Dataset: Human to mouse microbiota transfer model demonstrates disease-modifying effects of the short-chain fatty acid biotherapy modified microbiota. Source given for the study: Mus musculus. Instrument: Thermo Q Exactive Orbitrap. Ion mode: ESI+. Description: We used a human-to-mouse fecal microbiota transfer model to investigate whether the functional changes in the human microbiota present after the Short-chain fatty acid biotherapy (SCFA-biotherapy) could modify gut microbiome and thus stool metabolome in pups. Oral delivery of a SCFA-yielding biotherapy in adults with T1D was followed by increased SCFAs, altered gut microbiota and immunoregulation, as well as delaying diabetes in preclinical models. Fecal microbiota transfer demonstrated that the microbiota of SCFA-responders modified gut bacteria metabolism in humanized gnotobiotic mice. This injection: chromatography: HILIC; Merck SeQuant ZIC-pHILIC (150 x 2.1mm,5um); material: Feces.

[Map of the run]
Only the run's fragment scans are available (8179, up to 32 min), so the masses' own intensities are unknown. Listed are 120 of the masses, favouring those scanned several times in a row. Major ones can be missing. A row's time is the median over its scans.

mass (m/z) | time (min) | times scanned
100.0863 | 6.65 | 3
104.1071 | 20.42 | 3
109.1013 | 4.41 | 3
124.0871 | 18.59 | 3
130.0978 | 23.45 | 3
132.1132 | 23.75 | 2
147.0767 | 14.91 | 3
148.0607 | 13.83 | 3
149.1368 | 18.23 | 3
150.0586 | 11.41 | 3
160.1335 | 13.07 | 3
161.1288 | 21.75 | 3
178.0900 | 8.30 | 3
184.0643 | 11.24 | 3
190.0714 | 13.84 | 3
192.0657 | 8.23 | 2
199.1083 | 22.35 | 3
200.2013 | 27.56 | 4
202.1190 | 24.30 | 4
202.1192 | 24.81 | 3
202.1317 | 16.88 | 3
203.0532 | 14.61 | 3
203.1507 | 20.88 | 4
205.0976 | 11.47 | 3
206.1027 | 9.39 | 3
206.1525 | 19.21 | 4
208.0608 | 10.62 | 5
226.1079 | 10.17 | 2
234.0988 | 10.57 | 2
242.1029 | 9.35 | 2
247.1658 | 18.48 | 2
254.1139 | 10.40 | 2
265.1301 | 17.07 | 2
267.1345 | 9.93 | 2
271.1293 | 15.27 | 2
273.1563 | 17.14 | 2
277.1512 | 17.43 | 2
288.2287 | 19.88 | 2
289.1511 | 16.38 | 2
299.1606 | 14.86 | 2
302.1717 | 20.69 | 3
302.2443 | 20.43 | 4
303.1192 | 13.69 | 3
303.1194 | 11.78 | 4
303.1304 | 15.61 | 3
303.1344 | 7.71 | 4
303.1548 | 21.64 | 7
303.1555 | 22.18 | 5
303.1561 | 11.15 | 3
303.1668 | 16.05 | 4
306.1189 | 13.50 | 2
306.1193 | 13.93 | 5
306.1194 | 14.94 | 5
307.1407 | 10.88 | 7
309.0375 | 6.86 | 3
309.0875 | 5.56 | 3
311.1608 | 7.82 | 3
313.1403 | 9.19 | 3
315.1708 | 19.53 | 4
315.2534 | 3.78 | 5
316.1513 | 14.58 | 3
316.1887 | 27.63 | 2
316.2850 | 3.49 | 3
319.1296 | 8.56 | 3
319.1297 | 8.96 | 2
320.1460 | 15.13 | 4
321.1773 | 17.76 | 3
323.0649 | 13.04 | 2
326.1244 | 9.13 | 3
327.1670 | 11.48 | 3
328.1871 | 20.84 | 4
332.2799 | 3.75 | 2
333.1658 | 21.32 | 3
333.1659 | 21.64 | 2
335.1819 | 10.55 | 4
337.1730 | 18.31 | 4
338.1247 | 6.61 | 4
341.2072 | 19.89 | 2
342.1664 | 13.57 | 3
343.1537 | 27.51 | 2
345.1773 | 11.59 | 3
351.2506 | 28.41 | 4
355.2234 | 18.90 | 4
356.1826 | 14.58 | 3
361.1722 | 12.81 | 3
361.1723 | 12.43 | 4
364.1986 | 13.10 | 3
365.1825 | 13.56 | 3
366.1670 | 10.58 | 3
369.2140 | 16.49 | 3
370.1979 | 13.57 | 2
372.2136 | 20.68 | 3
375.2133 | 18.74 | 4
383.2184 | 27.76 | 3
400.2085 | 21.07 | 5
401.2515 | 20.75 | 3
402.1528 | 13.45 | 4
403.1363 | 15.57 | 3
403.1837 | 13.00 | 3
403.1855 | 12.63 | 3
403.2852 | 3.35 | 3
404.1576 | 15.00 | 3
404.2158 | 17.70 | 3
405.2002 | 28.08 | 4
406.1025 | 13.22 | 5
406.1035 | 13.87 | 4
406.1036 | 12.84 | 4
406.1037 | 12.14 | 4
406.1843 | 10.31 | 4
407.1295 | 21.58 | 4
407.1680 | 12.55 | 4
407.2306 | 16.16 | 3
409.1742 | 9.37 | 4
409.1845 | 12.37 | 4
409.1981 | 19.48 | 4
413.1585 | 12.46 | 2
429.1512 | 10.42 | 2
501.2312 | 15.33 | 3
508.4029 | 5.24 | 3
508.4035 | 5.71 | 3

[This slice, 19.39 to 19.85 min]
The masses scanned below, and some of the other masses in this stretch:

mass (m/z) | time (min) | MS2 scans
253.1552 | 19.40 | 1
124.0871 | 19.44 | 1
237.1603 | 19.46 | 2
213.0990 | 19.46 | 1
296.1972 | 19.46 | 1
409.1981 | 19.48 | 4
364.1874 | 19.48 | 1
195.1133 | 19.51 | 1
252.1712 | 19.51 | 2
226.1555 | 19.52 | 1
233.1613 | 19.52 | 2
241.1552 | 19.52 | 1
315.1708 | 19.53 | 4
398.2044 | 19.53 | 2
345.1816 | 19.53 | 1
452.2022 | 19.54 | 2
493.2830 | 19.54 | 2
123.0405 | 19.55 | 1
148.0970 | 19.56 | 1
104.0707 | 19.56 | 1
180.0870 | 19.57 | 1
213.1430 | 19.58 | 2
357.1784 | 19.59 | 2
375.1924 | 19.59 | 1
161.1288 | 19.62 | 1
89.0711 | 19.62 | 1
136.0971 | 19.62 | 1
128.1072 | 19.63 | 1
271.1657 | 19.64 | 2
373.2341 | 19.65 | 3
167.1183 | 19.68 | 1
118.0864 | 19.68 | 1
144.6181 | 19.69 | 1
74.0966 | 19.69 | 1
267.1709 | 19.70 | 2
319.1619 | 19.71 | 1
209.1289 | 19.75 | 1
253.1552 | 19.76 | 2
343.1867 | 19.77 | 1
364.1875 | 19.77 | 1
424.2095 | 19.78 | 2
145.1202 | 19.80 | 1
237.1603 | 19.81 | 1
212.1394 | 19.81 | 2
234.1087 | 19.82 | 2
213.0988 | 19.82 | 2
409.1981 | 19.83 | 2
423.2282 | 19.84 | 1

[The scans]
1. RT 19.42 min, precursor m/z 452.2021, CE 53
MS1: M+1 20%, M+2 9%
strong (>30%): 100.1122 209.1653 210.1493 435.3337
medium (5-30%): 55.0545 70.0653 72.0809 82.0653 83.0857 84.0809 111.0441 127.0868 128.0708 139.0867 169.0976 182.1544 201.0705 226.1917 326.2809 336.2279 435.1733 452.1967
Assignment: By mass alone: 169.0976 C8H13N2O2+, 139.0867 C7H11N2O+, 128.0708 C6H10NO2+, 127.0868 C6H11N2O+, 111.0441 C6H7O2+, 100.1122 C6H14N+, 84.0809 C5H10N+, 83.0857 C6H11+, 82.0653 C5H8N+, 72.0809 C4H10N+, 70.0653 C4H8N+, 55.0545 C4H7+. Often a marker: 84.0809 (lysine or pipecolate immonium); isomers are possible. Formula candidates: C21H30N3O8+ 0.28.

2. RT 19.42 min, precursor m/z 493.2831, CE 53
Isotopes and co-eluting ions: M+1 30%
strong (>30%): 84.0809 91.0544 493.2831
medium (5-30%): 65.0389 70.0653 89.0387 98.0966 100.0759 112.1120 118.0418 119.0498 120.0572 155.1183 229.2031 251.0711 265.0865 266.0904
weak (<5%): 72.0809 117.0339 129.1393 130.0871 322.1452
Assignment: C28H37N4O4+; most likely C28H36N4O4 as [M+H]+. No structure assigned.
Possible structures for C28H36N4O4 [M+H]+ (probability):
- 10% O=C1C2c3cc(ccc3OC2c2ccc(O)cc2)C2CC(O)=NCCCN1CCCCNCCCN2
- 4% O=C1CC2NCCCNCCCCN(CCCN1)C(=O)C=Cc1ccc(O)c(c1)Oc1ccc2cc1
- 86% other
Peaks:
- 65.0389 C5H5+
- 70.0653 C4H8N+
- 72.0809 C4H10N+
- 84.0809 C5H10N+
- 89.0387 C7H5+
- 91.0544 C7H7+
- 98.0966 C6H12N+
- 100.0759 C5H10NO+
- 112.1120 C7H14N+
- 117.0339 C8H5O+
- 118.0418 C8H6O+•
- 119.0498 C8H7O+
- 120.0572 C8H8O+•
- 129.1393 C7H17N2+
- 130.0871 C6H12NO2+
- 155.1183 C8H15N2O+
- 229.2031 C11H25N4O+
- 251.0711 C16H11O3+
- 265.0865 C17H13O3+
- 322.1452 C20H20NO3+
- 493.2831 C28H37N4O4+ precursor

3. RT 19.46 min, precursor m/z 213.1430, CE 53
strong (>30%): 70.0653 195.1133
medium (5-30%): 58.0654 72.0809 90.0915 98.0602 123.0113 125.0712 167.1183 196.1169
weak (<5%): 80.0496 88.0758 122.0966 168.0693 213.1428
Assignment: Ion formula C10H18N3O2+; adduct and structure open. The selected precursor is its M+1 isotope peak. The spectrum may be mixed.

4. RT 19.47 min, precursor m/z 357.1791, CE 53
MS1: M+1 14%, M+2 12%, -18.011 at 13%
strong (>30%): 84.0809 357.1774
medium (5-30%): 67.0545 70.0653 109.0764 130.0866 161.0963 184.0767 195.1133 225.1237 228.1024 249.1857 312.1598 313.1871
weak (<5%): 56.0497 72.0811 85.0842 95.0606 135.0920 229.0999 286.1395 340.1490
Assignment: Ion formula probably C15H25N4O6+.
Peaks:
- 56.0497 C3H6N+
- 67.0545 C5H7+
- 70.0653 C4H8N+
- 72.0811 C4H10N+
- 84.0809 C5H10N+
- 95.0606 C5H7N2+
- 109.0764 C6H9N2+
- 130.0866 C6H12NO2+
- 135.0920 C8H11N2+
- 161.0963 C11H13O+
- 184.0767 C12H10NO+
- 195.1133 C10H15N2O2+
- 225.1237 C11H17N2O3+
- 228.1024 C14H14NO2+
- 286.1395 C12H20N3O5+ (loss of C3H5NO)
- 313.1871 C14H25N4O4+ (loss of CO2)
- 357.1774 C15H25N4O6+ precursor

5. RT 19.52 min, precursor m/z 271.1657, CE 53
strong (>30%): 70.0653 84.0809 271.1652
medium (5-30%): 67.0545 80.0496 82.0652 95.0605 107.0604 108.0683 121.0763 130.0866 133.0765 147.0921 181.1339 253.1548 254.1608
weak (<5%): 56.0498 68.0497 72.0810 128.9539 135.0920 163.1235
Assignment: Ion formula probably C13H23N2O4+. The spectrum may be mixed.
Peaks:
- 56.0498 C3H6N+
- 67.0545 C5H7+
- 68.0497 C4H6N+
- 70.0653 C4H8N+
- 72.0810 C4H10N+
- 80.0496 C5H6N+
- 82.0652 C5H8N+
- 84.0809 C5H10N+
- 95.0605 C5H7N2+
- 107.0604 C6H7N2+
- 108.0683 C6H8N2+•
- 121.0763 C7H9N2+
- 130.0866 C6H12NO2+
- 133.0765 C8H9N2+
- 135.0920 C8H11N2+
- 147.0921 C9H11N2+
- 163.1235 C10H15N2+
- 181.1339 C10H17N2O+ (loss of C3H6O3)
- 253.1548 C13H21N2O3+ (loss of H2O)
- 271.1652 C13H23N2O4+ precursor

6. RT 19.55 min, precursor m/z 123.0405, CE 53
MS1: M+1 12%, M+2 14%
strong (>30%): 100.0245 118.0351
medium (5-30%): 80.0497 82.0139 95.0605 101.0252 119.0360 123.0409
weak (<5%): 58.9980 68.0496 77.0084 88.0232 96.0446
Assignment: Probably not a sample metabolite as such: magnesium adduct ion, MgC4H7N2O+.

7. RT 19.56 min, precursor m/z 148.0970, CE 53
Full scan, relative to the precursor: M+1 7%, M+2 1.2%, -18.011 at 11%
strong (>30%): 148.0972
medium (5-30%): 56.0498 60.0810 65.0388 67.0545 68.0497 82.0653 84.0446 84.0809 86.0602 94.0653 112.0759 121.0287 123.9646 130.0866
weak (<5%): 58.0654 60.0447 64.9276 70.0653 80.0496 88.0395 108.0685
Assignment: Ion formula C6H14NO3+; adduct and structure open.
Peaks:
- 56.0498 C3H6N+ (loss of C3H8O3)
- 58.0654 C3H8N+ (loss of C3H6O3)
- 60.0447 C2H6NO+ (loss of C4H8O2)
- 60.0810 C3H10N+ (loss of C3H4O3)
- 65.0388 C5H5+
- 67.0545 C5H7+
- 68.0497 C4H6N+
- 70.0653 C4H8N+ (loss of C2H6O3)
- 80.0496 C5H6N+
- 82.0653 C5H8N+
- 84.0446 C4H6NO+
- 84.0809 C5H10N+ (loss of CH2O2 + H2O)
- 86.0602 C4H8NO+ (loss of C2H6O2)
- 88.0395 C3H6NO2+ (loss of C3H8O)
- 94.0653 C6H8N+ (loss of 3 H2O)
- 112.0759 C6H10NO+ (loss of 2 H2O)
- 130.0866 C6H12NO2+ (loss of H2O)
- 148.0972 C6H14NO3+ precursor

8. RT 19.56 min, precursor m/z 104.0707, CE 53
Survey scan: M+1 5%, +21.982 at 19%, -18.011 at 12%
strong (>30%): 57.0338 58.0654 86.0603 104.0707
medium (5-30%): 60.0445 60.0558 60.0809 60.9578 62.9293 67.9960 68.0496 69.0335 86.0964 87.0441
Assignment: Tentatively 3-aminoisobutanoic acid, CC(CN)C(=O)O or a related isomer (C4H9NO2, [M+H]+).
Possible structures for C4H9NO2 [M+H]+ (probability):
- 24% 3-aminoisobutanoic acid, CC(CN)C(=O)O
- 76% other
Peaks:
- 57.0338 C3H5O+ (loss of CH5NO)
- 58.0654 C3H8N+ (loss of CH2O2)
- 60.0445 C2H6NO+ (loss of C2H4O)
- 60.0809 C3H10N+ (loss of CO2)
- 68.0496 C4H6N+ (loss of 2 H2O)
- 69.0335 C4H5O+ (loss of H2O + NH3)
- 86.0603 C4H8NO+ (loss of H2O)
- 87.0441 C4H7O2+ (loss of NH3)
- 104.0707 C4H10NO2+ precursor

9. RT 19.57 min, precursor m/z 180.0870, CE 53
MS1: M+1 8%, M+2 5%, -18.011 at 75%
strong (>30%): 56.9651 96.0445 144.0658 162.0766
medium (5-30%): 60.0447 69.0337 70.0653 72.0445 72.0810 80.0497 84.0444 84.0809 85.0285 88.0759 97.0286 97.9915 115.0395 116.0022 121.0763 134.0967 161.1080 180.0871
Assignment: C6H14NO5+; most likely C6H13NO5 as [M+H]+. No structure assigned.
Possible structures for C6H13NO5 [M+H]+ (probability):
- 7% Glucosamine, NC1C(O)OC(CO)C(O)C1O
- 7% 3-amino-3-deoxy-glucopyranose, NC1C(O)C(O)OC(CO)C1O
- 7% 6-iminohexane-1,2,3,4,5-pentol, N=CC(O)C(O)C(O)C(O)CO
- 5% 2-amino-3,4,5,6-tetrahydroxyhexanal, NC(C=O)C(O)C(O)C(O)CO
- 74% other
Peaks:
- 60.0447 C2H6NO+
- 69.0337 C4H5O+
- 70.0653 C4H8N+
- 72.0445 C3H6NO+
- 72.0810 C4H10N+
- 80.0497 C5H6N+
- 84.0444 C4H6NO+
- 84.0809 C5H10N+ (loss of CH4O5)
- 85.0285 C4H5O2+
- 88.0759 C4H10NO+ (loss of C2H4O4)
- 96.0445 C5H6NO+
- 97.0286 C5H5O2+
- 115.0395 C5H7O3+
- 144.0658 C6H10NO3+ (loss of 2 H2O)
- 162.0766 C6H12NO4+ (loss of H2O)
- 180.0871 C6H14NO5+ precursor

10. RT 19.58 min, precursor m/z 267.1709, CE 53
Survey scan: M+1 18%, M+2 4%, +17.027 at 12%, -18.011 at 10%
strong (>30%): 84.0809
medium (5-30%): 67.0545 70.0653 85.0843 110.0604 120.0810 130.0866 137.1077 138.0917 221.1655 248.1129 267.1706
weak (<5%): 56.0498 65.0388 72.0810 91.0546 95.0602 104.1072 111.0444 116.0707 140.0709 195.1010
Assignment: Ion formula C14H23N2O3+; adduct and structure open. Likely class: Carboxylic acids and derivatives.
Peaks:
- 56.0498 C3H6N+
- 67.0545 C5H7+
- 70.0653 C4H8N+
- 72.0810 C4H10N+
- 84.0809 C5H10N+
- 110.0604 C6H8NO+
- 116.0707 C5H10NO2+
- 120.0810 C8H10N+
- 130.0866 C6H12NO2+
- 137.1077 C8H13N2+
- 138.0917 C8H12NO+
- 221.1655 C13H21N2O+ (loss of CH2O2)
- 267.1706 C14H23N2O3+ precursor

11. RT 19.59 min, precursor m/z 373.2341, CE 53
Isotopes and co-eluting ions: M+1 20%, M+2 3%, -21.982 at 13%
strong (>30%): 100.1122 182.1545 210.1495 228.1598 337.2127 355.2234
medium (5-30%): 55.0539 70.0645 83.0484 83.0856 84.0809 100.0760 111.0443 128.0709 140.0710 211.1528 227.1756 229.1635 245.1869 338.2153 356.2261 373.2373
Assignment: Tentatively O=C(O)CCCCC(=O)NCCCCCCNC(=O)CCCCC(=O)O or a related isomer (C18H32N2O6, [M+H]+).
Possible structures for C18H32N2O6 [M+H]+ (probability):
- 45% O=C(O)CCCCC(=O)NCCCCCCNC(=O)CCCCC(=O)O
- 55% other
Peaks:
- 55.0539 C4H7+
- 70.0645 C4H8N+
- 83.0484 C5H7O+
- 83.0856 C6H11+
- 84.0809 C5H10N+
- 100.0760 C5H10NO+
- 100.1122 C6H14N+
- 111.0443 C6H7O2+
- 128.0709 C6H10NO2+
- 140.0710 C7H10NO2+
- 182.1545 C11H20NO+
- 210.1495 C12H20NO2+
- 227.1756 C12H23N2O2+
- 228.1598 C12H22NO3+
- 245.1869 C12H25N2O3+
- 337.2127 C18H29N2O4+ (loss of 2 H2O)
- 355.2234 C18H31N2O5+ (loss of H2O)
- 373.2373 C18H33N2O6+ precursor

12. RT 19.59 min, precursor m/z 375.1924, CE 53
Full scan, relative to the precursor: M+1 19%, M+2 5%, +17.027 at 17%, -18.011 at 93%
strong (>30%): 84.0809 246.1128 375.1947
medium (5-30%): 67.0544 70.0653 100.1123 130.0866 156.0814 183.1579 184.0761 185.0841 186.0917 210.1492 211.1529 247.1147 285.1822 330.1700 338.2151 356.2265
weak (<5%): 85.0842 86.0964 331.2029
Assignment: Mass differences fit CH3NO to 330.1700. Formula candidates: C20H27N2O5+ 0.65. Assuming C20H27N2O5+: fragments: 331.2029 C19H27N2O3+, 330.1700 C19H24NO4+, 246.1128 C14H16NO3+, 210.1492 C12H20NO2+, 186.0917 C12H12NO+, 184.0761 C12H10NO+, 156.0814 C11H10N+, 130.0866 C6H12NO2+, 100.1123 C6H14N+, 86.0964 C5H12N+, 84.0809 C5H10N+, 70.0653 C4H8N+, 67.0544 C5H7+.

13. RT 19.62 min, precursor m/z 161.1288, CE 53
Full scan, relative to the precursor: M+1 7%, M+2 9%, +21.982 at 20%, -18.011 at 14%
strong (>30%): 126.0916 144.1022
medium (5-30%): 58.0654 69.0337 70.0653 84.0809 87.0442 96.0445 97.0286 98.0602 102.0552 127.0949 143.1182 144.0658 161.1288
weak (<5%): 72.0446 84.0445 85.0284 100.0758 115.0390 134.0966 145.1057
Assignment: Ion formula C7H17N2O2+; adduct and structure open.
Peaks:
- 58.0654 C3H8N+
- 69.0337 C4H5O+
- 70.0653 C4H8N+ (loss of C3H9NO2)
- 84.0445 C4H6NO+
- 84.0809 C5H10N+ (loss of C2H7NO2)
- 87.0442 C4H7O2+ (loss of C3H10N2)
- 98.0602 C5H8NO+
- 100.0758 C5H10NO+ (loss of C2H7NO)
- 102.0552 C4H8NO2+ (loss of C3H9N)
- 126.0916 C7H12NO+ (loss of H2O + NH3)
- 143.1182 C7H15N2O+ (loss of H2O)
- 144.1022 C7H14NO2+ (loss of NH3)
- 161.1288 C7H17N2O2+ precursor

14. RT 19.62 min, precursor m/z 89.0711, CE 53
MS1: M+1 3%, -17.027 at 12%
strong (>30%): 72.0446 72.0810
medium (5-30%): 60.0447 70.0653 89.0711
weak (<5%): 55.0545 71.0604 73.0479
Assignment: C3H9N2O+; most likely C3H8N2O as [M+H]+. No structure assigned.
Possible structures for C3H8N2O [M+H]+ (probability):
- 29% beta-alaninamide, NCCC(N)=O
- 8% 1,1-Dimethylurea, CN(C)C(N)=O
- 63% other
Peaks:
- 60.0447 C2H6NO+ (loss of CH3N)
- 72.0446 C3H6NO+ (loss of NH3)
- 89.0711 C3H9N2O+ precursor

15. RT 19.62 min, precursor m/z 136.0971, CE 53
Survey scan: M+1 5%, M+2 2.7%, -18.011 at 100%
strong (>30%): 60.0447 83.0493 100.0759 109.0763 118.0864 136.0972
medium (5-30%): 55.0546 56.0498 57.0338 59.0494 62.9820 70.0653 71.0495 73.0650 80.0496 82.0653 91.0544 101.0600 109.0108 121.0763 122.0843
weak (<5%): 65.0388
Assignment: C5H14NO3+; most likely C5H13NO3 as [M+H]+. No structure assigned.
Peaks:
- 55.0546 C4H7+
- 56.0498 C3H6N+
- 57.0338 C3H5O+
- 59.0494 C3H7O+ (loss of C2H7NO2)
- 60.0447 C2H6NO+ (loss of C3H8O2)
- 65.0388 C5H5+
- 70.0653 C4H8N+
- 71.0495 C4H7O+
- 73.0650 C4H9O+ (loss of CH5NO2)
- 82.0653 C5H8N+ (loss of 3 H2O)
- 83.0493 C5H7O+ (loss of 2 H2O + NH3)
- 100.0759 C5H10NO+ (loss of 2 H2O)
- 101.0600 C5H9O2+ (loss of H2O + NH3)
- 118.0864 C5H12NO2+ (loss of H2O)
- 136.0972 C5H14NO3+ precursor

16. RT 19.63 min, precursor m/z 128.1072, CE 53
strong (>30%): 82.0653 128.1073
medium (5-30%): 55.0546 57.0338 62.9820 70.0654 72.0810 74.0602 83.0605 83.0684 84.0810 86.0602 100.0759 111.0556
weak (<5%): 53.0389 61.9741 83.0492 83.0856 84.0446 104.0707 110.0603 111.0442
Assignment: Ion formula C7H14NO+; adduct and structure open. May be an in-source fragment.
Peaks:
- 55.0546 C4H7+ (loss of C3H7NO)
- 57.0338 C3H5O+ (loss of C4H9N)
- 70.0654 C4H8N+ (loss of C3H6O)
- 72.0810 C4H10N+ (loss of C3H4O)
- 74.0602 C3H8NO+ (loss of C4H6)
- 82.0653 C5H8N+ (loss of C2H6O)
- 84.0810 C5H10N+ (loss of C2H4O)
- 86.0602 C4H8NO+ (loss of C3H6)
- 100.0759 C5H10NO+ (loss of C2H4)
- 128.1073 C7H14NO+ precursor

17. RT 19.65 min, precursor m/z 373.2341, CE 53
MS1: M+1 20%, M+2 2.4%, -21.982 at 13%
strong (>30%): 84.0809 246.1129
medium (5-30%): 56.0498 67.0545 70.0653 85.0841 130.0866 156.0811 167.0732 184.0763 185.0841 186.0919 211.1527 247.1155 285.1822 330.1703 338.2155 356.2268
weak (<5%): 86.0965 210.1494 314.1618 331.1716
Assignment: [M+H]+ of C18H32N2O6, probably O=C(O)CCCCC(=O)NCCCCCCNC(=O)CCCCC(=O)O. A better scan would help confirm this.
Possible structures for C18H32N2O6 [M+H]+ (probability):
- 71% O=C(O)CCCCC(=O)NCCCCCCNC(=O)CCCCC(=O)O
- 29% other
Peaks:
- 56.0498 C3H6N+
- 67.0545 C5H7+
- 70.0653 C4H8N+
- 84.0809 C5H10N+
- 130.0866 C6H12NO2+
- 156.0811 C11H10N+
- 184.0763 C12H10NO+
- 186.0919 C12H12NO+
- 210.1494 C12H20NO2+
- 285.1822 C14H25N2O4+ from *CC(=O)NCCCCCCNC(=O)CCCCC(=O)O

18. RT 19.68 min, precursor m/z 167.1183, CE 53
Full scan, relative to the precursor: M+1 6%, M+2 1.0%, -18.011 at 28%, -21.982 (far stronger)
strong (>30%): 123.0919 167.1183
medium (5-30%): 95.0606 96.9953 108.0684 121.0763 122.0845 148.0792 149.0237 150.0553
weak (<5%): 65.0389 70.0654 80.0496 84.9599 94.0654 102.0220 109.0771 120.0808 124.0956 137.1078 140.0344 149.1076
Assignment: Ion formula C9H15N2O+; adduct and structure open.
Peaks:
- 65.0389 C5H5+
- 80.0496 C5H6N+ (loss of C4H9NO)
- 95.0606 C5H7N2+ (loss of C4H8O)
- 108.0684 C6H8N2+•
- 121.0763 C7H9N2+ (loss of C2H6O)
- 123.0919 C7H11N2+ (loss of C2H4O)
- 149.1076 C9H13N2+ (loss of H2O)
- 167.1183 C9H15N2O+ precursor

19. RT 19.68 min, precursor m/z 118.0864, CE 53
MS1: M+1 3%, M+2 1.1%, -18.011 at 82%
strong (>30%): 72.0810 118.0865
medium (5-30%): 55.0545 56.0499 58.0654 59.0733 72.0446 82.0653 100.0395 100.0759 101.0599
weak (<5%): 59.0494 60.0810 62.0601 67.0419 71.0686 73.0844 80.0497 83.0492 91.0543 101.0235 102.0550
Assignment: Ion formula C5H12NO2+; adduct and structure open.
Peaks:
- 55.0545 C4H7+ (loss of CH5NO2)
- 56.0499 C3H6N+ (loss of C2H6O2)
- 58.0654 C3H8N+ (loss of C2H4O2)
- 59.0494 C3H7O+ (loss of C2H5NO)
- 60.0810 C3H10N+ (loss of C2H2O2)
- 72.0446 C3H6NO+ (loss of C2H6O)
- 72.0810 C4H10N+ (loss of CH2O2)
- 82.0653 C5H8N+ (loss of 2 H2O)
- 83.0492 C5H7O+ (loss of H2O + NH3)
- 100.0759 C5H10NO+ (loss of H2O)
- 101.0599 C5H9O2+ (loss of NH3)
- 102.0550 C4H8NO2+ (loss of CH4)
- 118.0865 C5H12NO2+ precursor

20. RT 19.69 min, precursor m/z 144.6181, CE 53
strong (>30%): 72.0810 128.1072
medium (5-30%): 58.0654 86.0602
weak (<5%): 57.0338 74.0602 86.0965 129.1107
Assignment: Unassigned. The spectrum may be mixed.

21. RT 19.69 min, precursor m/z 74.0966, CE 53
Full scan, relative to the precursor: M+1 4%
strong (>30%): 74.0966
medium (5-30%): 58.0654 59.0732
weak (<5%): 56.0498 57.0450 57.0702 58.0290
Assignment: Ion formula C4H12N+; adduct and structure open. Likely class: Organonitrogen compounds.
Peaks:
- 58.0654 C3H8N+ (loss of CH4)
- 74.0966 C4H12N+ precursor

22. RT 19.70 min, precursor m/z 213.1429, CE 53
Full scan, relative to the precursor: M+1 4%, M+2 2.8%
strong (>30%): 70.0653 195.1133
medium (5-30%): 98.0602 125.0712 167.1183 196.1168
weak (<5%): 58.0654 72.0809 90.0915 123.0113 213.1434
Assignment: Ion formula C10H18N3O2+; adduct and structure open. The selected precursor is its M+1 isotope peak.

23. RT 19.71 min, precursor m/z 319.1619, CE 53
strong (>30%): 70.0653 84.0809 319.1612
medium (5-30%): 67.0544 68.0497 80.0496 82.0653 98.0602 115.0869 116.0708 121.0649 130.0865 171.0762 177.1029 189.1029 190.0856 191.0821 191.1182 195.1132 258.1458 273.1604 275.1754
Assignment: Formula C12H22N4O6 ([M+H]+), rings plus double bonds: 4. No structure assigned.
Peaks:
- 67.0544 C5H7+
- 68.0497 C4H6N+
- 70.0653 C4H8N+
- 80.0496 C5H6N+
- 82.0653 C5H8N+
- 84.0809 C5H10N+
- 98.0602 C5H8NO+
- 115.0869 C5H11N2O+
- 116.0708 C5H10NO2+
- 121.0649 C8H9O+
- 130.0865 C6H12NO2+
- 171.0762 C7H11N2O3+
- 177.1029 C10H13N2O+
- 189.1029 C11H13N2O+
- 191.0821 C10H11N2O2+
- 191.1182 C11H15N2O+
- 195.1132 C10H15N2O2+
- 258.1458 C11H20N3O4+ (loss of CH3NO2)
- 319.1612 C12H23N4O6+ precursor

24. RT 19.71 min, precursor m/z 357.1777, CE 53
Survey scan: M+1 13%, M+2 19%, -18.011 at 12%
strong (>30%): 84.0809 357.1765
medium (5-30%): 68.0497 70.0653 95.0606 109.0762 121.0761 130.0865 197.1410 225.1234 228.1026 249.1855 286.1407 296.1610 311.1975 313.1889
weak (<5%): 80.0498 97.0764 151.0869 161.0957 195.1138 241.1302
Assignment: Ion formula probably C15H25N4O6+.
Peaks:
- 68.0497 C4H6N+
- 70.0653 C4H8N+
- 80.0498 C5H6N+
- 84.0809 C5H10N+
- 95.0606 C5H7N2+
- 97.0764 C5H9N2+
- 109.0762 C6H9N2+
- 121.0761 C7H9N2+
- 130.0865 C6H12NO2+
- 151.0869 C8H11N2O+
- 161.0957 C11H13O+
- 195.1138 C10H15N2O2+
- 225.1234 C11H17N2O3+
- 228.1026 C14H14NO2+
- 241.1302 C10H17N4O3+
- 286.1407 C12H20N3O5+ (loss of C3H5NO)
- 296.1610 C14H22N3O4+ (loss of CH3NO2)
- 357.1765 C15H25N4O6+ precursor

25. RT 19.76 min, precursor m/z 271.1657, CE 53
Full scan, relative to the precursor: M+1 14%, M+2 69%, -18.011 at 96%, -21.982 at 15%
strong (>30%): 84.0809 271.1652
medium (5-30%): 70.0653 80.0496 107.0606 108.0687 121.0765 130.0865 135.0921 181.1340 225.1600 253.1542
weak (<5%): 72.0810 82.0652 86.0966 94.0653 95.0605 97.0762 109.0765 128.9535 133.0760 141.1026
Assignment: Ion formula probably C13H23N2O4+.
Peaks:
- 70.0653 C4H8N+
- 72.0810 C4H10N+
- 80.0496 C5H6N+
- 82.0652 C5H8N+
- 84.0809 C5H10N+
- 86.0966 C5H12N+
- 94.0653 C6H8N+
- 95.0605 C5H7N2+
- 97.0762 C5H9N2+
- 107.0606 C6H7N2+
- 108.0687 C6H8N2+•
- 109.0765 C6H9N2+
- 121.0765 C7H9N2+
- 130.0865 C6H12NO2+
- 133.0760 C8H9N2+
- 135.0921 C8H11N2+
- 141.1026 C7H13N2O+
- 181.1340 C10H17N2O+ (loss of C3H6O3)
- 225.1600 C12H21N2O2+ (loss of CH2O2)
- 253.1542 C13H21N2O3+ (loss of H2O)
- 271.1652 C13H23N2O4+ precursor

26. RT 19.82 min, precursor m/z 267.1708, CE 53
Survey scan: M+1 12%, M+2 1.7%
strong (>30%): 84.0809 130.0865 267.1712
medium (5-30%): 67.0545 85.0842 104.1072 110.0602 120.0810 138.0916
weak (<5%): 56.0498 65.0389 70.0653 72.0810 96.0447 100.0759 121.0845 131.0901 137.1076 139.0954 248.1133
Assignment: Ion formula C14H23N2O3+; adduct and structure open. Likely class: Carboxylic acids and derivatives.
Peaks:
- 67.0545 C5H7+
- 70.0653 C4H8N+
- 72.0810 C4H10N+
- 84.0809 C5H10N+
- 104.1072 C5H14NO+
- 110.0602 C6H8NO+
- 120.0810 C8H10N+
- 130.0865 C6H12NO2+
- 138.0916 C8H12NO+
- 267.1712 C14H23N2O3+ precursor

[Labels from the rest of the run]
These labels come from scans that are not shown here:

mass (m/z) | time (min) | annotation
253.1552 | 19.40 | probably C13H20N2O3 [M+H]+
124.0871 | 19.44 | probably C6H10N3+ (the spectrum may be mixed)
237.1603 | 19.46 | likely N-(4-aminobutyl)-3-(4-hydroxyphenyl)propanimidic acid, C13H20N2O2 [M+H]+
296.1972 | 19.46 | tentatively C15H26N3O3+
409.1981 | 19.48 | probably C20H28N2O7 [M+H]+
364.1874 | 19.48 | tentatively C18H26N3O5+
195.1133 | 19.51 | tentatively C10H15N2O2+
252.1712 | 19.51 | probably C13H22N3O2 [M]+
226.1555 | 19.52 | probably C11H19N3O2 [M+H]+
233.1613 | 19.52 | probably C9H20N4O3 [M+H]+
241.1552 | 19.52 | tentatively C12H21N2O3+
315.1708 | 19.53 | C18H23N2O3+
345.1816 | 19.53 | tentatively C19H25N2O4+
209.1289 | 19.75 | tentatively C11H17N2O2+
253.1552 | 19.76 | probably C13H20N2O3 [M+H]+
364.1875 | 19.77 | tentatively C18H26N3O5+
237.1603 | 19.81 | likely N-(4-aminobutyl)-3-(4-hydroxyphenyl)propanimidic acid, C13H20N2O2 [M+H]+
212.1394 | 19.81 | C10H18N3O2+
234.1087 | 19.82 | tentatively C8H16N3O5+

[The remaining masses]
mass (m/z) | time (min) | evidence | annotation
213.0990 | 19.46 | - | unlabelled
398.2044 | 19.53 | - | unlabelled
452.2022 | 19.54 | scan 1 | unlabelled
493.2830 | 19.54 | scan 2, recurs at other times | probably C28H36N4O4 [M+H]+ (perhaps background, or a peak's tail)
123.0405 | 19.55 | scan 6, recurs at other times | probably a magnesium adduct ion (perhaps background, or a peak's tail)
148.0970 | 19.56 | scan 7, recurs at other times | C6H14NO3+ (perhaps background, or a peak's tail)
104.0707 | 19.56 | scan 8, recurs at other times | tentatively 3-aminoisobutanoic acid or an isomer, C4H9NO2 [M+H]+ (perhaps background, or a peak's tail)
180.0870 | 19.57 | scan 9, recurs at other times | probably C6H13NO5 [M+H]+ (perhaps background, or a peak's tail)
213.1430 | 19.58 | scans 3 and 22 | perhaps an isotope peak of C10H18N3O2+
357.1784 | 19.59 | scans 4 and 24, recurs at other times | tentatively C15H25N4O6+ (perhaps background, or a peak's tail)
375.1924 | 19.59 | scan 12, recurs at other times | unlabelled (perhaps background, or a peak's tail)
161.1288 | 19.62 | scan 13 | C7H17N2O2+
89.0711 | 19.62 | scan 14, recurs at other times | probably C3H8N2O [M+H]+ (perhaps background, or a peak's tail)
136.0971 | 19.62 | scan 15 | probably C5H13NO3 [M+H]+
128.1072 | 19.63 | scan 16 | C7H14NO+
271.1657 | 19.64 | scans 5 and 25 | tentatively C13H23N2O4+ (the spectrum may be mixed)
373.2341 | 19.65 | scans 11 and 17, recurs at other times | likely O=C(O)CCCCC(=O)NCCCCCCNC(=O)CCCCC(=O)O, C18H32N2O6 [M+H]+, usually a lab contaminant (perhaps background, or a peak's tail)
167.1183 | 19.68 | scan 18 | C9H15N2O+
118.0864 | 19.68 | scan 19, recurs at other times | C5H12NO2+ (perhaps background, or a peak's tail)
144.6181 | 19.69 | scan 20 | unlabelled
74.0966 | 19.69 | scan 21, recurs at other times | C4H12N+ (perhaps background, or a peak's tail)
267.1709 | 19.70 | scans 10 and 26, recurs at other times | C14H23N2O3+ (perhaps background, or a peak's tail)
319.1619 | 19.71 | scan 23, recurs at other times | probably C12H22N4O6 [M+H]+ (perhaps background, or a peak's tail)
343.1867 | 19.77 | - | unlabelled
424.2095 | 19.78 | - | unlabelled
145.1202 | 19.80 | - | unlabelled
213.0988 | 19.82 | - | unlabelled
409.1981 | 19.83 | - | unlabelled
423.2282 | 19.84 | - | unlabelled